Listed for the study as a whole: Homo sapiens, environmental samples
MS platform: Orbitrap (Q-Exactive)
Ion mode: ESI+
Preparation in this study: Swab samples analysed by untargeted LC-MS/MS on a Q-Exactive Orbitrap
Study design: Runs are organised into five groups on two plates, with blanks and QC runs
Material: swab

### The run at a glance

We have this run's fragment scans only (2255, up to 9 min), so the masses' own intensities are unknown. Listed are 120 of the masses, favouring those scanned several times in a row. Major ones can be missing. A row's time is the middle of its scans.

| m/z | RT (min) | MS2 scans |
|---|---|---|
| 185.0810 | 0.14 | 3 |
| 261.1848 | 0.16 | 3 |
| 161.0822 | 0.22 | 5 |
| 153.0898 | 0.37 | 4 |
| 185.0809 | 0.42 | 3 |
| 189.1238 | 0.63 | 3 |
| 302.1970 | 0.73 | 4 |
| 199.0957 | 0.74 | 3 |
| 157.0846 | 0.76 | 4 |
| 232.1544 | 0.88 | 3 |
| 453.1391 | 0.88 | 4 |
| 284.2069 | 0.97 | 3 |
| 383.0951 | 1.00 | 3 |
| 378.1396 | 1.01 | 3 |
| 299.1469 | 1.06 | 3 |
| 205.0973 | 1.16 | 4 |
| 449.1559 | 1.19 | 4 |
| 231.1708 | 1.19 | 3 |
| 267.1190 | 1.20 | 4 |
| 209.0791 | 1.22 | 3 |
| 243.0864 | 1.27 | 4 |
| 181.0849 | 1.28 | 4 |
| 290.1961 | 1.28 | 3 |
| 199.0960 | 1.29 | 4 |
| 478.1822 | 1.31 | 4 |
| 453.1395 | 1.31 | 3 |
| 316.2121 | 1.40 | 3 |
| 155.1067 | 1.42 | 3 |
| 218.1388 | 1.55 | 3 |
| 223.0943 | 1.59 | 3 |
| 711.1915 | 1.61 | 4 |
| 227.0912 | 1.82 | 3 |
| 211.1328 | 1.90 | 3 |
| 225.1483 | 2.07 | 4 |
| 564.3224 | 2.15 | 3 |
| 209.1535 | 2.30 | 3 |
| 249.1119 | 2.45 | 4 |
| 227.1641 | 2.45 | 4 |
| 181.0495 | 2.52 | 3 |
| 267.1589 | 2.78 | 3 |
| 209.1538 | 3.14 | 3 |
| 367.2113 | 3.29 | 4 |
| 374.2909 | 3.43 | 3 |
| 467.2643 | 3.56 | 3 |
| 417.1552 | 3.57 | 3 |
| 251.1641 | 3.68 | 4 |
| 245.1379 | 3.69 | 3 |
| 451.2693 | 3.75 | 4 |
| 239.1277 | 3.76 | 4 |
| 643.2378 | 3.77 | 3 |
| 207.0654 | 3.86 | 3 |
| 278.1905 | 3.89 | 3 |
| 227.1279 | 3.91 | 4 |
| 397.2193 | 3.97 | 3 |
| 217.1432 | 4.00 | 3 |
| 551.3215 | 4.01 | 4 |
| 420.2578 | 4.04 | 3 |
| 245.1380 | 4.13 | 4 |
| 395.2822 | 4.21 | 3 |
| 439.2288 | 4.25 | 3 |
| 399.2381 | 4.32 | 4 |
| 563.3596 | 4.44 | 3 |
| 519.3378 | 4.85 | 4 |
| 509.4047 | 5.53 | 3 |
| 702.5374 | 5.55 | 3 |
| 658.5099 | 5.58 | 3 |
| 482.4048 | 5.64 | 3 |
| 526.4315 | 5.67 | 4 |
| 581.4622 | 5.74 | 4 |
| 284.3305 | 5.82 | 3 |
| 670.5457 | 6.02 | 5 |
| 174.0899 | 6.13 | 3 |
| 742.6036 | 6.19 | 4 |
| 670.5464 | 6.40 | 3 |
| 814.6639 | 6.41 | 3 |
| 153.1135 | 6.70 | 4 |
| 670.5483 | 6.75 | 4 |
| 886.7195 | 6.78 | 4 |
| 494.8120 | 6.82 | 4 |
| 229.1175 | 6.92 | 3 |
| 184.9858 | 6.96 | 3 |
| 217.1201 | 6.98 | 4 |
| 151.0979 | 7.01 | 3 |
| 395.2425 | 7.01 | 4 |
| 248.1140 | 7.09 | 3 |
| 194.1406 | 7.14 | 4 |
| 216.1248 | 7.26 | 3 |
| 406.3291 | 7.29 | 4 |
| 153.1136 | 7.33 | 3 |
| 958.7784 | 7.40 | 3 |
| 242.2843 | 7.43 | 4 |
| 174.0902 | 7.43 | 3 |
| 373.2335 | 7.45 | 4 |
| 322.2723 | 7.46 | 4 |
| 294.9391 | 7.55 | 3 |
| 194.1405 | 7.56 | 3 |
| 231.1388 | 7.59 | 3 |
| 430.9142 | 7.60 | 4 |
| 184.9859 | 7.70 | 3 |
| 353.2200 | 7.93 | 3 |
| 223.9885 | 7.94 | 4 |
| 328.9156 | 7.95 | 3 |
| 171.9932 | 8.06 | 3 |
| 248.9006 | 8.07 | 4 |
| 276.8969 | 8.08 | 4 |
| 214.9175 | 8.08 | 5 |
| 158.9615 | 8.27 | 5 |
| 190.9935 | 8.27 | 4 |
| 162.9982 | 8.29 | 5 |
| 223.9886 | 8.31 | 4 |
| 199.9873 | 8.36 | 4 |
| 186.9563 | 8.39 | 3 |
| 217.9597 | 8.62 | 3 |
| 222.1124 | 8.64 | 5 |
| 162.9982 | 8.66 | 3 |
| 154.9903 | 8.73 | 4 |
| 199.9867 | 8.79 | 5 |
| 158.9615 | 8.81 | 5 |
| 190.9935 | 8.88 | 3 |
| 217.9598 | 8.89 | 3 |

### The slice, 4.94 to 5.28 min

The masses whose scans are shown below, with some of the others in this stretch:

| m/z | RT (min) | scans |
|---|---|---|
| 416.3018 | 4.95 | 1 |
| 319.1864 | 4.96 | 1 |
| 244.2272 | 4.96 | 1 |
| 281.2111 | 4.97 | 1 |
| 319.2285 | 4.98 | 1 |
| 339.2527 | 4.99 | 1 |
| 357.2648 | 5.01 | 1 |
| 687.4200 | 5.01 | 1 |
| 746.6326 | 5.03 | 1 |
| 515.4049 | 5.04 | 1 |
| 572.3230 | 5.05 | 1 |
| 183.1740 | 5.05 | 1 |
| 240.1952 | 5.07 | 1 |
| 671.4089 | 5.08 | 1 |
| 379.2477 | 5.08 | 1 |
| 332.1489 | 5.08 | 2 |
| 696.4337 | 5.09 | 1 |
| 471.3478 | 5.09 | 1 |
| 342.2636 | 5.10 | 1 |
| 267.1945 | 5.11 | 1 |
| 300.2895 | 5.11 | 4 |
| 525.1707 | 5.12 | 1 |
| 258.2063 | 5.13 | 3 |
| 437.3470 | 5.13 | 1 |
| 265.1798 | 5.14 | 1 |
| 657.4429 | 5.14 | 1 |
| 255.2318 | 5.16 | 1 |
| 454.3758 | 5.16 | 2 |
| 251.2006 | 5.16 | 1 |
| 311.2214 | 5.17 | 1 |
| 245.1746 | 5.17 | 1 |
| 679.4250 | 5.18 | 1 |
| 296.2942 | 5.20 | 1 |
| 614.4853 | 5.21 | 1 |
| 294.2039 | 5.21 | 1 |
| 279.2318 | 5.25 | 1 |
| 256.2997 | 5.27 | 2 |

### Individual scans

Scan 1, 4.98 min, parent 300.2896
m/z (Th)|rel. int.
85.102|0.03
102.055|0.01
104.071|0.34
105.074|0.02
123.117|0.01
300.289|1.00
Ion formula C18H38NO2+; adduct and structure open.
Fragment ions:
  85.102 = C6H13+
  104.071 = C4H10NO2+ loss of C14H28
  300.289 = C18H38NO2+ (precursor)

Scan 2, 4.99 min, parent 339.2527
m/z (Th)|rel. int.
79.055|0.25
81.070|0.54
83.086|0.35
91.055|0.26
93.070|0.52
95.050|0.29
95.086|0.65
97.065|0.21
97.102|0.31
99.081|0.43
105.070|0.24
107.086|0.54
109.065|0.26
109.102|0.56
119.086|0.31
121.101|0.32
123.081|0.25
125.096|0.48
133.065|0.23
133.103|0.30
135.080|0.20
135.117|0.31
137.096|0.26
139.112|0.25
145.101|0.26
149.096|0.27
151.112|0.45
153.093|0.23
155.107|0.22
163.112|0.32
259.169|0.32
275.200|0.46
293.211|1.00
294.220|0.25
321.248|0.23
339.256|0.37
Ion C20H35O4+, likely [M+H]+ of C20H34O4; structure open.
Fragment ions:
  79.055 = C6H7+
  81.070 = C6H9+
  83.086 = C6H11+
  91.055 = C7H7+
  93.070 = C7H9+
  95.050 = C6H7O+
  95.086 = C7H11+
  97.065 = C6H9O+
  97.102 = C7H13+
  99.081 = C6H11O+
  105.070 = C8H9+
  107.086 = C8H11+
  109.065 = C7H9O+
  109.102 = C8H13+
  119.086 = C9H11+
  121.101 = C9H13+
  123.081 = C8H11O+
  125.096 = C8H13O+
  133.065 = C9H9O+
  135.080 = C9H11O+
  135.117 = C10H15+
  137.096 = C9H13O+
  139.112 = C9H15O+
  145.101 = C11H13+
  149.096 = C10H13O+ loss of C10H22O3
  151.112 = C10H15O+ loss of C10H20O3
  155.107 = C9H15O2+ loss of C11H20O2
  163.112 = C11H15O+ loss of C9H20O3
  259.169 = C17H23O2+
  275.200 = C18H27O2+
  293.211 = C18H29O3+ loss of C2H6O
  294.220 = C18H30O3+•
  339.256 = C20H35O4+ (precursor)

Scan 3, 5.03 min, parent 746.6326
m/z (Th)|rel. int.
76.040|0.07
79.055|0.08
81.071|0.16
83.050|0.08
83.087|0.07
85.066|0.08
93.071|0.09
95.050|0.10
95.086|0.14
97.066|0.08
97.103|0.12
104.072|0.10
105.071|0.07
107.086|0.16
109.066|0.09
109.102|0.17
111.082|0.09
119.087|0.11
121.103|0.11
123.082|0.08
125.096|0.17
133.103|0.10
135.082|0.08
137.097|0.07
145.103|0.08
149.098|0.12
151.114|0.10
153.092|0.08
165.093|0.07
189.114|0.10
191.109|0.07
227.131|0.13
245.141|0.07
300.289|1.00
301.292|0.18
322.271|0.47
By mass alone: 125.096 C8H13O+, 109.102 C8H13+, 107.086 C8H11+, 95.086 C7H11+.

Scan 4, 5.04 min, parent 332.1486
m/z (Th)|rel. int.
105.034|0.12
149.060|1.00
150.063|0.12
C18H18O5, seen as [M+NH4]+; assigned to Diethylene glycol dibenzoate, O=C(OCCOCCOC(=O)c1ccccc1)c1ccccc1.
Possible structures for C18H18O5 [M+NH4]+ (probability):
  0.97 Diethylene glycol dibenzoate, O=C(OCCOCCOC(=O)c1ccccc1)c1ccccc1
  0.03 other
Fragment ions:
  105.034 = C7H5O+ benzoyl
  149.060 = C9H9O2+ loss of C9H13NO3

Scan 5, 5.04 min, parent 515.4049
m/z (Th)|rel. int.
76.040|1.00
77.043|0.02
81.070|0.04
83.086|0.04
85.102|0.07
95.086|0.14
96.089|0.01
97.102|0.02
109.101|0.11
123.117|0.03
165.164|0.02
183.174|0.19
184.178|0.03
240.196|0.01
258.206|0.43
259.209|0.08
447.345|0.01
Ion formula C28H55N2O6+; adduct and structure open.
Fragment ions:
  76.040 = C2H6NO2+
  81.070 = C6H9+
  83.086 = C6H11+
  85.102 = C6H13+
  95.086 = C7H11+
  109.101 = C8H13+
  183.174 = C12H23O+
  258.206 = C14H28NO3+

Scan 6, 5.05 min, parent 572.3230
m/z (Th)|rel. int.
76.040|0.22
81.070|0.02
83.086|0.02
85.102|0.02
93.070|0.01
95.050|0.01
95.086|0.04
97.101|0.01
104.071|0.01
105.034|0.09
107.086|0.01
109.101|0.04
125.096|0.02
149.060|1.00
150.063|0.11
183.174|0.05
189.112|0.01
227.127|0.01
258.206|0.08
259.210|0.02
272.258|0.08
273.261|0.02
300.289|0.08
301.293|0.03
By mass alone: 76.040 C2H6NO2+. Formula candidates: C27H51NNaO8S+ 0.18.

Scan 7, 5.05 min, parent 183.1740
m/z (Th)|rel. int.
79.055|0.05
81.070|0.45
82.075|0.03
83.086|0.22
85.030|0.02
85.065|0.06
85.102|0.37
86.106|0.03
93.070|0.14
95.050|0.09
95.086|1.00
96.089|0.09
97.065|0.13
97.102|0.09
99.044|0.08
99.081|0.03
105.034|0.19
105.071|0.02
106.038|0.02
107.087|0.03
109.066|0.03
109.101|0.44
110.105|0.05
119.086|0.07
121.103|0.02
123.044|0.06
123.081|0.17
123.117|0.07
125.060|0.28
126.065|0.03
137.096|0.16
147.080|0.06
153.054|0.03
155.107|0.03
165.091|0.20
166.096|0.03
Ion C12H23O+, likely [M+H]+ of C12H22O; structure open.
Possible structures for C12H22O [M+H]+ (probability):
  0.10 Geosmin, CC1CCCC2(C)CCCCC12O
  0.05 Cyclododecanone, O=C1CCCCCCCCCCC1
  0.85 other
Fragment ions:
  79.055 = C6H7+
  81.070 = C6H9+ loss of C6H14O
  83.086 = C6H11+ loss of C6H12O
  85.065 = C5H9O+ loss of C7H14
  85.102 = C6H13+ loss of C6H10O
  93.070 = C7H9+
  95.086 = C7H11+ loss of C5H12O
  97.065 = C6H9O+ loss of C6H14
  97.102 = C7H13+ loss of C5H10O
  109.101 = C8H13+ loss of C4H10O
  123.117 = C9H15+ loss of C3H8O

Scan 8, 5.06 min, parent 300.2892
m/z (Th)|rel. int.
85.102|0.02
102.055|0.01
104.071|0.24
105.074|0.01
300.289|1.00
Ion formula C18H38NO2+; adduct and structure open.
Fragment ions:
  85.102 = C6H13+
  104.071 = C4H10NO2+ loss of C14H28
  300.289 = C18H38NO2+ (precursor)

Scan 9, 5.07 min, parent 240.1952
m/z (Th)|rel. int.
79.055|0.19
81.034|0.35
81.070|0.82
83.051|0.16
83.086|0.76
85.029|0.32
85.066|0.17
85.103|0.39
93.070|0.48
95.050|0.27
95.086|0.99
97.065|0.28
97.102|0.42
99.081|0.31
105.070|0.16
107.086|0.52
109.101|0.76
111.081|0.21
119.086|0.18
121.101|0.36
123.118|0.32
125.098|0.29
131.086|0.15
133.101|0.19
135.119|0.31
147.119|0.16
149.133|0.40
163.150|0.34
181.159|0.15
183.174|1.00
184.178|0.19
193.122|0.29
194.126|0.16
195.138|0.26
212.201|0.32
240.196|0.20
Ion formula C14H26NO2+; adduct and structure open.
Fragment ions:
  79.055 = C6H7+ loss of C8H19NO2
  81.034 = C5H5O+ loss of C9H21NO
  81.070 = C6H9+ loss of C8H17NO2
  83.086 = C6H11+ loss of C8H15NO2
  85.029 = C4H5O2+ loss of C10H21N
  93.070 = C7H9+ loss of C7H17NO2
  95.050 = C6H7O+ loss of C8H19NO
  95.086 = C7H11+ loss of C7H15NO2
  97.065 = C6H9O+ loss of C8H17NO
  97.102 = C7H13+ loss of C7H13NO2
  99.081 = C6H11O+ loss of C8H15NO
  105.070 = C8H9+
  107.086 = C8H11+ loss of C6H15NO2
  109.101 = C8H13+ loss of C6H13NO2
  111.081 = C7H11O+ loss of C7H15NO
  119.086 = C9H11+
  121.101 = C9H13+ loss of C5H13NO2
  131.086 = C10H11+
  149.133 = C11H17+ loss of C3H9NO2
  181.159 = C12H21O+ loss of C2H5NO
  183.174 = C12H23O+ loss of C2H3NO
  195.138 = C12H19O2+ loss of C2H7N
  212.201 = C13H26NO+ loss of CO
  240.196 = C14H26NO2+ (precursor)

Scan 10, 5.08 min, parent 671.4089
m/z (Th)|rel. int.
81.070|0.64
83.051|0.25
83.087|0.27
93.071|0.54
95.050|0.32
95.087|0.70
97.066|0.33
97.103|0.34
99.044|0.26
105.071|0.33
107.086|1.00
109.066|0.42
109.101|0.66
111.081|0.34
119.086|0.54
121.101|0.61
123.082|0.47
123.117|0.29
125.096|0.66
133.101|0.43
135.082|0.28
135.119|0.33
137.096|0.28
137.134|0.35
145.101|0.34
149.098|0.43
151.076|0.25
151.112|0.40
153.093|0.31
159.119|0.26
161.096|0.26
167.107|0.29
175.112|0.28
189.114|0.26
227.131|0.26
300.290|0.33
By mass alone: 167.107 C10H15O2+, 151.112 C10H15O+, 145.101 C11H13+, 137.096 C9H13O+, 133.101 C10H13+, 125.096 C8H13O+, 123.117 C9H15+, 121.101 C9H13+, 119.086 C9H11+, 111.081 C7H11O+, 109.101 C8H13+, 107.086 C8H11+, 99.044 C5H7O2+, 95.050 C6H7O+, 81.070 C6H9+.

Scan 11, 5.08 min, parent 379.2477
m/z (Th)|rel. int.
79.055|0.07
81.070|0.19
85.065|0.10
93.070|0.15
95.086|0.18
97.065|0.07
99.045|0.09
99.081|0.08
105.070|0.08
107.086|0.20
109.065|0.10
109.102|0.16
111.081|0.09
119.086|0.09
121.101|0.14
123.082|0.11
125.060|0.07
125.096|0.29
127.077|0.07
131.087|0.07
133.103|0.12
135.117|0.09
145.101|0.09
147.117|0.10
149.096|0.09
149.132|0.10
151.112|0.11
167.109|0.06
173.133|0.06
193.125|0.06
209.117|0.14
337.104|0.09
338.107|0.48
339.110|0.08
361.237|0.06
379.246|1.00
Mass differences fit H2O to 361.237. By mass alone: 173.133 C13H17+, 151.112 C10H15O+, 149.132 C11H17+, 149.096 C10H13O+, 147.117 C11H15+, 145.101 C11H13+, 135.117 C10H15+, 125.096 C8H13O+, 125.060 C7H9O2+, 121.101 C9H13+, 119.086 C9H11+, 111.081 C7H11O+, 109.102 C8H13+, 109.065 C7H9O+, 107.086 C8H11+, 105.070 C8H9+, 99.081 C6H11O+, 99.045 C5H7O2+, 97.065 C6H9O+, 95.086 C7H11+, 93.070 C7H9+, 85.065 C5H9O+, 81.070 C6H9+, 79.055 C6H7+.

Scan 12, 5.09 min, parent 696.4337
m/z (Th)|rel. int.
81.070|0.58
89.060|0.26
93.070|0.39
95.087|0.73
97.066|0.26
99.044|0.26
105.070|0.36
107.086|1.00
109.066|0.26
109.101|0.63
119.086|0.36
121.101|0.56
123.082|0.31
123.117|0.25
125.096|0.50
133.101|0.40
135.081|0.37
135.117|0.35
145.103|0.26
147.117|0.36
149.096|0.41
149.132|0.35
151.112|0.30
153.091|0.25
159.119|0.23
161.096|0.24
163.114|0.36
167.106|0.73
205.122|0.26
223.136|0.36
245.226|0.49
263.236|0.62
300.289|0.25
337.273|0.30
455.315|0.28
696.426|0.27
Best ion formula, uncertain: C37H62NO11+.
Fragment ions:
  81.070 = C6H9+
  93.070 = C7H9+
  99.044 = C5H7O2+
  105.070 = C8H9+
  107.086 = C8H11+
  109.101 = C8H13+
  119.086 = C9H11+
  121.101 = C9H13+
  123.117 = C9H15+
  125.096 = C8H13O+
  133.101 = C10H13+
  135.081 = C9H11O+
  135.117 = C10H15+
  147.117 = C11H15+
  149.096 = C10H13O+
  149.132 = C11H17+
  151.112 = C10H15O+
  153.091 = C9H13O2+
  161.096 = C11H13O+
  167.106 = C10H15O2+
  205.122 = C13H17O2+
  223.136 = C16H17N+•
  245.226 = C18H29+
  263.236 = C18H31O+
  300.289 = C18H38NO2+
  455.315 = C29H43O4+
  696.426 = C37H62NO11+ (precursor)

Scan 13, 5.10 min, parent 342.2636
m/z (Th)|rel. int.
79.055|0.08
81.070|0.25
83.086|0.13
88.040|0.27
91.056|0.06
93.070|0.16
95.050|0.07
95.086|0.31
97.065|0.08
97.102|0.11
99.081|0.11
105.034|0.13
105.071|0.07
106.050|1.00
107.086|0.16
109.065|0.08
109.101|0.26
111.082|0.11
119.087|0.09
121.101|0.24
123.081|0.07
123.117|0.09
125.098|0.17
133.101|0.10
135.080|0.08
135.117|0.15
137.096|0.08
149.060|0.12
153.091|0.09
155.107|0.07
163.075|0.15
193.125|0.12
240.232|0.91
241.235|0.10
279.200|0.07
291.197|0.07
[M+H]+ of FA 16:1 amide of serine, C19H35NO4; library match, given at the level the spectrum supports.
Fragment ions:
  79.055 = C6H7+
  81.070 = C6H9+
  83.086 = C6H11+
  88.040 = C3H6NO2+
  93.070 = C7H9+
  95.050 = C6H7O+
  95.086 = C7H11+
  97.065 = C6H9O+
  97.102 = C7H13+
  99.081 = C6H11O+
  105.034 = C7H5O+
  106.050 = C3H8NO3+
  107.086 = C8H11+
  109.065 = C7H9O+
  109.101 = C8H13+
  121.101 = C9H13+
  123.117 = C9H15+
  133.101 = C10H13+
  135.080 = C9H11O+
  135.117 = C10H15+
  137.096 = C9H13O+
  149.060 = C9H9O2+
  153.091 = C9H13O2+ loss of C10H23NO2
  163.075 = C10H11O2+
  240.232 = C15H30NO+ loss of C4H6O3

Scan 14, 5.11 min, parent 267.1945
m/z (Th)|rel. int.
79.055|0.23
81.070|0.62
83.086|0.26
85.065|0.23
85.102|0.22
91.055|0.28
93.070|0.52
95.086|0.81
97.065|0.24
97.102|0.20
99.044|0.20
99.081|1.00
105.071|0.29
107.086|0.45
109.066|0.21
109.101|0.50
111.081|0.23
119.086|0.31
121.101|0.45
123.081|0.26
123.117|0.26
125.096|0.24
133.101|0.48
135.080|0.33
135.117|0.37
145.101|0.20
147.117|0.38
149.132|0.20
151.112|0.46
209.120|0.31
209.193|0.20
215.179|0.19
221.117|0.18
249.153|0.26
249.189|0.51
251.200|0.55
Best ion formula, uncertain: C16H27O3+. This scan alone may not settle the call.
Fragment ions:
  79.055 = C6H7+ loss of C10H20O3
  81.070 = C6H9+ loss of C10H18O3
  83.086 = C6H11+ loss of C10H16O3
  85.065 = C5H9O+ loss of C11H18O2
  85.102 = C6H13+ loss of C10H14O3
  91.055 = C7H7+ loss of C9H20O3
  93.070 = C7H9+ loss of C9H18O3
  95.086 = C7H11+ loss of C9H16O3
  97.065 = C6H9O+ loss of C10H18O2
  97.102 = C7H13+ loss of C9H14O3
  99.044 = C5H7O2+ loss of C11H20O
  99.081 = C6H11O+ loss of C10H16O2
  107.086 = C8H11+ loss of C8H16O3
  109.101 = C8H13+ loss of C8H14O3
  111.081 = C7H11O+ loss of C9H16O2
  119.086 = C9H11+ loss of C7H16O3
  121.101 = C9H13+ loss of C7H14O3
  123.081 = C8H11O+ loss of C8H16O2
  123.117 = C9H15+ loss of C7H12O3
  125.096 = C8H13O+ loss of C8H14O2
  133.101 = C10H13+ loss of C6H14O3
  135.080 = C9H11O+ loss of C7H16O2
  135.117 = C10H15+ loss of C6H12O3
  145.101 = C11H13+
  147.117 = C11H15+ loss of C5H12O3
  149.132 = C11H17+ loss of C5H10O3
  151.112 = C10H15O+ loss of C6H12O2

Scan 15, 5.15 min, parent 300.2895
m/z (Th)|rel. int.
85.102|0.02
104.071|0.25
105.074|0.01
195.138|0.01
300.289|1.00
Ion formula C18H38NO2+; adduct and structure open.
Fragment ions:
  85.102 = C6H13+
  104.071 = C4H10NO2+ loss of C14H28
  300.289 = C18H38NO2+ (precursor)

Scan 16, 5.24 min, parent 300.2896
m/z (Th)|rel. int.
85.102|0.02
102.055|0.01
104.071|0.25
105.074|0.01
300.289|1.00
Ion formula C18H38NO2+; adduct and structure open.
Fragment ions:
  85.102 = C6H13+
  104.071 = C4H10NO2+ loss of C14H28
  300.289 = C18H38NO2+ (precursor)

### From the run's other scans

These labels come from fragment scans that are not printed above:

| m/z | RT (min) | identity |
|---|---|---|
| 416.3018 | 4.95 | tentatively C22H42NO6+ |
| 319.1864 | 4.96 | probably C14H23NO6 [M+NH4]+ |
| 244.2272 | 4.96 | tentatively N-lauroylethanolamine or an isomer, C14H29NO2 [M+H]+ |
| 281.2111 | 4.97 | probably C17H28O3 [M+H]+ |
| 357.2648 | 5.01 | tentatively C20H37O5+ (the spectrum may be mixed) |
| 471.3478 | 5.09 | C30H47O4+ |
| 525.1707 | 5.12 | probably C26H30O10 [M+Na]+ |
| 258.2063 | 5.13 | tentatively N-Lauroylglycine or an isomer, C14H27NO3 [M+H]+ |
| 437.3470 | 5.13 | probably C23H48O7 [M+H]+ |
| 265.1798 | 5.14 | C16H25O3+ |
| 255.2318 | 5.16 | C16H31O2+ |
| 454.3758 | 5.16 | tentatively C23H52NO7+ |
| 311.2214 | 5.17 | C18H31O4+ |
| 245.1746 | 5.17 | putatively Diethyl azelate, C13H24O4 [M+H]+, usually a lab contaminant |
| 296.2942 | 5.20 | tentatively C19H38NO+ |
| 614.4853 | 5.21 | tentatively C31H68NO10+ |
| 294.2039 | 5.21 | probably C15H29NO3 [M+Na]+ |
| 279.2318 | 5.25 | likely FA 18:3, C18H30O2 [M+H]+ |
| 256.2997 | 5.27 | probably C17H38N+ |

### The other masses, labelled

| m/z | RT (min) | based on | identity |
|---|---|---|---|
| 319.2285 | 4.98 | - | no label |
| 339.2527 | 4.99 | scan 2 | probably C20H34O4 [M+H]+ |
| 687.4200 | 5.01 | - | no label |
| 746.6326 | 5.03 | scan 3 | no label |
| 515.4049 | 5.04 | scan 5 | C28H55N2O6+ |
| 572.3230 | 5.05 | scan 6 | no label |
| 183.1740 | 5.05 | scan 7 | probably C12H22O [M+H]+ |
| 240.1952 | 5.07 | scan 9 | C14H26NO2+ |
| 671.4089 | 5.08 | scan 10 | no label |
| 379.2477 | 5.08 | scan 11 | no label |
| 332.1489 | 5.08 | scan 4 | Diethylene glycol dibenzoate, C18H18O5 [M+NH4]+, usually a lab contaminant |
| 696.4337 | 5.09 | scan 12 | tentatively C37H62NO11+ |
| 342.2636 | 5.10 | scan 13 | putatively FA 16:1 amide of serine, C19H35NO4 [M+H]+ |
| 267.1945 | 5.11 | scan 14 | tentatively C16H27O3+ |
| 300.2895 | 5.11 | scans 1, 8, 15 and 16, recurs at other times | C18H38NO2+ (perhaps background, or a peak's tail) |
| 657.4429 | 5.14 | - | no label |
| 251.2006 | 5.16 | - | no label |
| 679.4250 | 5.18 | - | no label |